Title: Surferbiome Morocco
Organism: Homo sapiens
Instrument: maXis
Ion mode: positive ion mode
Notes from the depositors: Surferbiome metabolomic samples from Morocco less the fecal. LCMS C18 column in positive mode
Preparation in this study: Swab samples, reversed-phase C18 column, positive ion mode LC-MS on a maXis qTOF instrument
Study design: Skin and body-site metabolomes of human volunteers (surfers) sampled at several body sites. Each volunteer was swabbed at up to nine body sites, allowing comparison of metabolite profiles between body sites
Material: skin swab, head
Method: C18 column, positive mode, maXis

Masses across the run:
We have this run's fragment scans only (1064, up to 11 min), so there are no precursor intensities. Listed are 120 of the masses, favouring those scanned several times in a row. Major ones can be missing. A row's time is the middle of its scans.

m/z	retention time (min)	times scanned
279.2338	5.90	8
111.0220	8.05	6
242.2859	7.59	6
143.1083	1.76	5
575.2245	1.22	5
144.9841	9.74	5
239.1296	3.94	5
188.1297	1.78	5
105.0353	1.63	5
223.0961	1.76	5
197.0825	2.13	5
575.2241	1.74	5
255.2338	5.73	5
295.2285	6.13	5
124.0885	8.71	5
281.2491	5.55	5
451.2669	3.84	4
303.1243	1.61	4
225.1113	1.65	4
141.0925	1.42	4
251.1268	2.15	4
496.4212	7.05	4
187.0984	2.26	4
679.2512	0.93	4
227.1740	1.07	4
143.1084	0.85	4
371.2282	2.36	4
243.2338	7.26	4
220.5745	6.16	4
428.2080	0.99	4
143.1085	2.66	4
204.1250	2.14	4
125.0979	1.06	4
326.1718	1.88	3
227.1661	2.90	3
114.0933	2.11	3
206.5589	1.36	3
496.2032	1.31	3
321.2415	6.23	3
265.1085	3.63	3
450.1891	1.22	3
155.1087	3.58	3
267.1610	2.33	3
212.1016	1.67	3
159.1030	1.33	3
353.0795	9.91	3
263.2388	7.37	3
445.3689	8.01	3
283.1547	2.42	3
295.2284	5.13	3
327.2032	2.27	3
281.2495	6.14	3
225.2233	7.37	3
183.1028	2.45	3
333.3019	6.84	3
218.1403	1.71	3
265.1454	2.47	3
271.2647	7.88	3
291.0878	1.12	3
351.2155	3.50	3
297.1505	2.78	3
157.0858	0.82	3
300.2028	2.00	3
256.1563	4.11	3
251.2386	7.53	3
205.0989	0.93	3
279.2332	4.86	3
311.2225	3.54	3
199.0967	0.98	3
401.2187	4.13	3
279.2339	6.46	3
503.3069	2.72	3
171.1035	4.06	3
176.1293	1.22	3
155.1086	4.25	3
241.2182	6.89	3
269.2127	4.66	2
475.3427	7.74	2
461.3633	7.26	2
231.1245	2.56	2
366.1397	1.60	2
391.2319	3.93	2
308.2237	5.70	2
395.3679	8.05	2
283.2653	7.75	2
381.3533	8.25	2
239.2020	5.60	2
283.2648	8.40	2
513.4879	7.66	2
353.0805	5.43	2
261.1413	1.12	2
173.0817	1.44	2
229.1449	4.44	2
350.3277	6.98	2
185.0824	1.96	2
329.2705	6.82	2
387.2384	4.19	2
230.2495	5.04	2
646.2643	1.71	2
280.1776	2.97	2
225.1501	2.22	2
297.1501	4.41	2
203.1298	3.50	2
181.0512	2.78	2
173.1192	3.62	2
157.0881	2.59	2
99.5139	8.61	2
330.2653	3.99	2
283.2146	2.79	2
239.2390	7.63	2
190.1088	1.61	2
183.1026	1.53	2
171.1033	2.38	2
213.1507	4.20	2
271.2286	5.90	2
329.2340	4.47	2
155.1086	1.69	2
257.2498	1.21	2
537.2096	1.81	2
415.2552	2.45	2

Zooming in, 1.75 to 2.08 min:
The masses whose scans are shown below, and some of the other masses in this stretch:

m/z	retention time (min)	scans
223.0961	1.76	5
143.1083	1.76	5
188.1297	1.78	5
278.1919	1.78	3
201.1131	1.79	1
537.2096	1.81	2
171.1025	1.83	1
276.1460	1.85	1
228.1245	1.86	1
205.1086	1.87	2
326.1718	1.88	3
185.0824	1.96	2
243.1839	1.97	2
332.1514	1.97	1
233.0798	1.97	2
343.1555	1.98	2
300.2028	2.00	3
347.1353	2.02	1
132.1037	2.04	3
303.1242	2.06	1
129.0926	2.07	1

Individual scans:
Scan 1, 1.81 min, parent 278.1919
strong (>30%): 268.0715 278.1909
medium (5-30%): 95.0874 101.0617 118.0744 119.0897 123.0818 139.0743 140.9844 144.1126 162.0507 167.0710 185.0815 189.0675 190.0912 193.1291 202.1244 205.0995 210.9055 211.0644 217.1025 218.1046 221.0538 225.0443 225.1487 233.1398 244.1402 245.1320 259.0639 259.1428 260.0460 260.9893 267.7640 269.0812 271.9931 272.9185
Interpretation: Best ion formula, uncertain: C20H24N+. A better scan would help confirm this. Some main peaks are unassigned, so the spectrum may be mixed.

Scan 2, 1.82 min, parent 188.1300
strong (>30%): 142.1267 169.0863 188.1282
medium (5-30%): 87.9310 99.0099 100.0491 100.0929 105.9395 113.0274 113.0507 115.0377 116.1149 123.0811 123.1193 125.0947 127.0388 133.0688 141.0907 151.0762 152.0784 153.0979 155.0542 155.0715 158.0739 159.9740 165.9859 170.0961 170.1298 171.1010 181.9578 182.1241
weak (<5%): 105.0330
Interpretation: Best ion formula, uncertain: C9H18NO3+. Some main peaks are unassigned, so the spectrum may be mixed.

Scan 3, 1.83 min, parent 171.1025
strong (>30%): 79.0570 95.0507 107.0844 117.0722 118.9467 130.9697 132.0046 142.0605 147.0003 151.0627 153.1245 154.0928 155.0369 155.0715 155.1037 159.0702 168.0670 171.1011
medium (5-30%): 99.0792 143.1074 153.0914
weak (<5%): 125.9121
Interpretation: Best ion formula, uncertain: C9H15O3+. A better scan would help confirm this. Some main peaks are unassigned, so the spectrum may be mixed.

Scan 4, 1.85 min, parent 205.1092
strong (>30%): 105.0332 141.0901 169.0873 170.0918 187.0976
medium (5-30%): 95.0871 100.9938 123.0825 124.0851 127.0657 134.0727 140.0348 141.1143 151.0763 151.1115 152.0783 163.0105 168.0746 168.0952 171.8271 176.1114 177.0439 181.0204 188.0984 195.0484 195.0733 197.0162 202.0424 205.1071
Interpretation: Best ion formula, uncertain: C9H17O5+.

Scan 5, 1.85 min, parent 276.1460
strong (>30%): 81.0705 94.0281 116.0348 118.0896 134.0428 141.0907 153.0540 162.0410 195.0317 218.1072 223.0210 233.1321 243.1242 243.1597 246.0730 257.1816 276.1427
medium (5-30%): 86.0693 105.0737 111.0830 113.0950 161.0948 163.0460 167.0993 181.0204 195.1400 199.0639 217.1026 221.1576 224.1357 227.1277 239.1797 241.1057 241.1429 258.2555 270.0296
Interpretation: Low-mass fragments fit 116.0348 C4H6NO3+, 111.0830 C7H11O+.

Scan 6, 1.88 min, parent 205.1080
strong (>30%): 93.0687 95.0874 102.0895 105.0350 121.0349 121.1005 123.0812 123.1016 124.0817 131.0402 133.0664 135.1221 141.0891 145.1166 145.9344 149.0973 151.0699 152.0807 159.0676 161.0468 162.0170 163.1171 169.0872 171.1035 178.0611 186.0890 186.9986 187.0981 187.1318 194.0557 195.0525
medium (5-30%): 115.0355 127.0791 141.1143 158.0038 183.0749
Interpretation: Best ion formula, uncertain: C9H17O5+. Some main peaks are unassigned, so the spectrum may be mixed.

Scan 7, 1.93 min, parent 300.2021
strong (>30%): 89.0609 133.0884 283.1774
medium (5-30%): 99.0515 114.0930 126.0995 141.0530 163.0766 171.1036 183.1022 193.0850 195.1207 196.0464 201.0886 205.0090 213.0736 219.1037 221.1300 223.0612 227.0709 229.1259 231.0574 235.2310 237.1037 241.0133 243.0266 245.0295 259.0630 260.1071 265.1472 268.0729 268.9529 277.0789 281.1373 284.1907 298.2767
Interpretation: Mass differences fit NH3 to 283.1774. Low-mass fragments fit 89.0609 C4H9O2+.

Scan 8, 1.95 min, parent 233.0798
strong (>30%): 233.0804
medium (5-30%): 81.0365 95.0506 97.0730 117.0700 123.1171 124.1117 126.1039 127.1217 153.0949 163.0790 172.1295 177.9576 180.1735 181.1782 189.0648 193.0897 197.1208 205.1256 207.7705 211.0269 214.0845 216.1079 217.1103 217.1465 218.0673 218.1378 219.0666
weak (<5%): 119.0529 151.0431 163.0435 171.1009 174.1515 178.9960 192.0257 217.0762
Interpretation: Best ion formula, uncertain: C11H14NaO4+. This ion alone may not settle the call.

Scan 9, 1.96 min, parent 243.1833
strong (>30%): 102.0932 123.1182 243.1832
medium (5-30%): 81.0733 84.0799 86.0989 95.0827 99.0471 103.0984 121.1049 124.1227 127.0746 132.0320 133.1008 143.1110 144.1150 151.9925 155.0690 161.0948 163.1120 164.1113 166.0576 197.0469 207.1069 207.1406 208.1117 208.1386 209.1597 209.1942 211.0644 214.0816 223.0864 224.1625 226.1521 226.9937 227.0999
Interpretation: Mass differences fit H2S to 209.1942. Low-mass fragments fit 123.1182 C9H15+, 86.0989 C5H12N+, 84.0799 C5H10N+.

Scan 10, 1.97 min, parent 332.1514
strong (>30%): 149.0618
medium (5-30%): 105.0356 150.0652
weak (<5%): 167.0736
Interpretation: Likely Diethylene glycol dibenzoate, O=C(OCCOCCOC(=O)c1ccccc1)c1ccccc1 or a close isomer (C18H18O5, [M+NH4]+). Class: Benzene and substituted derivatives.
Fragment ions: 105.0356 C7H5O+ | 149.0618 C9H9O2+
Ranked candidates for C18H18O5 [M+NH4]+: Diethylene glycol dibenzoate, O=C(OCCOCCOC(=O)c1ccccc1)c1ccccc1 (0.47) | other (0.53)

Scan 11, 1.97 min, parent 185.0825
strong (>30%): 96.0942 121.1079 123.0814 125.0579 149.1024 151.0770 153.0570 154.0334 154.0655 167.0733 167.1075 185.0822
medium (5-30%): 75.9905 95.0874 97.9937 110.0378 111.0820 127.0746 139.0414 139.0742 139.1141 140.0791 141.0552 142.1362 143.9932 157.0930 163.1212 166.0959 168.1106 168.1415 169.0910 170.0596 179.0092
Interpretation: The ion is C9H13O4+.

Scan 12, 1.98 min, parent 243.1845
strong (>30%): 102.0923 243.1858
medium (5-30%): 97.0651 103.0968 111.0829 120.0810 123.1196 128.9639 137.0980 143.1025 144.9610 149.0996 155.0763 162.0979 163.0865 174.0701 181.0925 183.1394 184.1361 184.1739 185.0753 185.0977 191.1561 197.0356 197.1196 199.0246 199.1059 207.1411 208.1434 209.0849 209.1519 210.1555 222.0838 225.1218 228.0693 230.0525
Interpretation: Low-mass fragments fit 123.1196 C9H15+.

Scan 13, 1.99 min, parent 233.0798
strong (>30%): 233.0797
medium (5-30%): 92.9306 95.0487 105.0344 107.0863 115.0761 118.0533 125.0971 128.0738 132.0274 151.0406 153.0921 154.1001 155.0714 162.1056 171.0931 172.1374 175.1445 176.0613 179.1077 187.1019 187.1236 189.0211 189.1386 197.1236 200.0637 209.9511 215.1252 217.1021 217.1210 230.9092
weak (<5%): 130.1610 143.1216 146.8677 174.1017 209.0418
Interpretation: Best ion formula, uncertain: C11H14NaO4+. This ion alone may not settle the call.

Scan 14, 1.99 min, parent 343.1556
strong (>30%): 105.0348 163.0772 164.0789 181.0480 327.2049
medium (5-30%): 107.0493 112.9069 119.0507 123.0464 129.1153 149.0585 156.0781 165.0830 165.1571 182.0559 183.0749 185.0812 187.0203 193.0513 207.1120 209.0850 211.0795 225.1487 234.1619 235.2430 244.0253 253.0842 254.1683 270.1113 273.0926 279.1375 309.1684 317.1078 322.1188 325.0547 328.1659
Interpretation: Likely Di(propylene glycol) dibenzoate, CC(COCC(C)OC(=O)c1ccccc1)OC(=O)c1ccccc1 or a close isomer (C20H22O5, [M+H]+). Class: Benzene and substituted derivatives.
Fragment ions: 105.0348 C7H5O+ | 107.0493 C7H7O+ | 119.0507 C8H7O+ | 123.0464 C7H7O2+ | 163.0772 C10H11O2+ | 185.0812 C9H13O4+ | 193.0513 C10H9O4+ | 273.0926 C19H13O2+ | 279.1375 C19H19O2+ (loss of CH2O2 + H2O)
Ranked candidates for C20H22O5 [M+H]+: Di(propylene glycol) dibenzoate, CC(COCC(C)OC(=O)c1ccccc1)OC(=O)c1ccccc1 (0.43) | 3-(3-benzoyloxypropoxy)propyl benzoate, O=C(OCCCOCCCOC(=O)c1ccccc1)c1ccccc1 (0.10) | 2-(2-benzoyloxypropoxy)propyl benzoate, CC(COC(=O)c1ccccc1)OCC(C)OC(=O)c1ccccc1 (0.09) | other (0.38)

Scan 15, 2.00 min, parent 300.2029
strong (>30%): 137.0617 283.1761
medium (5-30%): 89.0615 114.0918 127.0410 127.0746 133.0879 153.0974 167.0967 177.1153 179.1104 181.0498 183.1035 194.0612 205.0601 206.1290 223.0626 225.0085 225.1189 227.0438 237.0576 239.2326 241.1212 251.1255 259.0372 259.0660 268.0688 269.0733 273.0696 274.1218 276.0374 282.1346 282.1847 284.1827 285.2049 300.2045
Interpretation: [M+NH4]+ of C12H26O7, probably Hexaethylene glycol, OCCOCCOCCOCCOCCOCCO. A better scan would help confirm this.
Fragment ions: 89.0615 C4H9O2+ (*CCOCCO) | 127.0410 C6H7O3+ | 133.0879 C6H13O3+ (*CCOCCOCCO) | 137.0617 C8H9O2+ | 183.1035 C10H15O3+ | 283.1761 C12H27O7+ (loss of NH3) | 300.2045 precursor
Ranked candidates for C12H26O7 [M+NH4]+: Hexaethylene glycol, OCCOCCOCCOCCOCCOCCO (0.84) | other (0.16)

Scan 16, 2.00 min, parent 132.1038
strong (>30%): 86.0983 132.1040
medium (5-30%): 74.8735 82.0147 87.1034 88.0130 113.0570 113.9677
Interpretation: [M+H]+ of C6H13NO2; a weak lead is Leucine, CC(C)CC(N)C(=O)O or something close to it. Class: Carboxylic acids and derivatives. A better scan would help confirm this.
Fragment ions: 86.0983 C5H12N+ (loss of CH2O2) | 132.1040 precursor

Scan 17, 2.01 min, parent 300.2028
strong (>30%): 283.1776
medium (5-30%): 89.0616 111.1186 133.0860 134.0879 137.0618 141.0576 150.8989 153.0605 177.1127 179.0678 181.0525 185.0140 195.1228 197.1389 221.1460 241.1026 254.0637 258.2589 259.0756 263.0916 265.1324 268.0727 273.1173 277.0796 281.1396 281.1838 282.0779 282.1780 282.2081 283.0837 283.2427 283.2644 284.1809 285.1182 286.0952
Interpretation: [M+NH4]+ of C12H26O7, probably Hexaethylene glycol, OCCOCCOCCOCCOCCOCCO. Class: Organooxygen compounds. A better scan would help confirm this.
Fragment ions: 89.0616 C4H9O2+ (*CCOCCO) | 111.1186 C8H15+ | 133.0860 C6H13O3+ (*CCOCCOCCO) | 137.0618 C8H9O2+ | 195.1228 C8H19O5+ (*OCCOCCOCCOCCO) | 283.1776 C12H27O7+ (loss of NH3)
Ranked candidates for C12H26O7 [M+NH4]+: Hexaethylene glycol, OCCOCCOCCOCCOCCOCCO (0.86) | other (0.14)

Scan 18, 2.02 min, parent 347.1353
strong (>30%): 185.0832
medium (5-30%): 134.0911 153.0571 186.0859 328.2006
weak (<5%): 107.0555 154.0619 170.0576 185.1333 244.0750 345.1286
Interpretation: C15H23O9+; most likely C15H22O9 as [M+H]+. No structure assigned.
Fragment ions: 153.0571 C8H9O3+ | 185.0832 C9H13O4+

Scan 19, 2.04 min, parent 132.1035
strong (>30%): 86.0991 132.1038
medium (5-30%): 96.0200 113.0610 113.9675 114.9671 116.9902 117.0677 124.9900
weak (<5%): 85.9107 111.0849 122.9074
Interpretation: Best ion formula, uncertain: C6H14NO2+.

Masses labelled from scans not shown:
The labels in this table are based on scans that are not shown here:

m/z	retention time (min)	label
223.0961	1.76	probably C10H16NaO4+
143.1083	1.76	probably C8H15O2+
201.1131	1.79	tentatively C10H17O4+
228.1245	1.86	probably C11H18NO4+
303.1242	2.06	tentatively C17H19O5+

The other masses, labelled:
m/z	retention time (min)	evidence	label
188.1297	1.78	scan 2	tentatively C9H18NO3+ (the spectrum may be mixed)
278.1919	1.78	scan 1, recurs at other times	tentatively C20H24N+ (the spectrum may be mixed) (perhaps background, or a peak's tail)
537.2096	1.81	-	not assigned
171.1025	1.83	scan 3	tentatively C9H15O3+ (the spectrum may be mixed)
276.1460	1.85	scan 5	not assigned
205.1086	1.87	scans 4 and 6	tentatively C9H17O5+
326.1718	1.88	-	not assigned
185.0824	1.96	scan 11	probably C9H13O4+
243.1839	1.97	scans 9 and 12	not assigned
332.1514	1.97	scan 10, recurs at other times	likely Diethylene glycol dibenzoate or an isomer, C18H18O5 [M+NH4]+, usually a lab contaminant (perhaps background, or a peak's tail)
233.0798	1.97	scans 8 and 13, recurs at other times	tentatively C11H14NaO4+ (perhaps background, or a peak's tail)
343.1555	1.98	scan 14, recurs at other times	likely Di(propylene glycol) dibenzoate or an isomer, C20H22O5 [M+H]+, usually a lab contaminant (perhaps background, or a peak's tail)
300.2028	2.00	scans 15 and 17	likely Hexaethylene glycol, C12H26O7 [M+NH4]+, usually a lab contaminant
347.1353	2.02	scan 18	probably C15H22O9 [M+H]+
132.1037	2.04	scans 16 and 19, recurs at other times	tentatively Leucine or an isomer, C6H13NO2 [M+H]+ (perhaps background, or a peak's tail)
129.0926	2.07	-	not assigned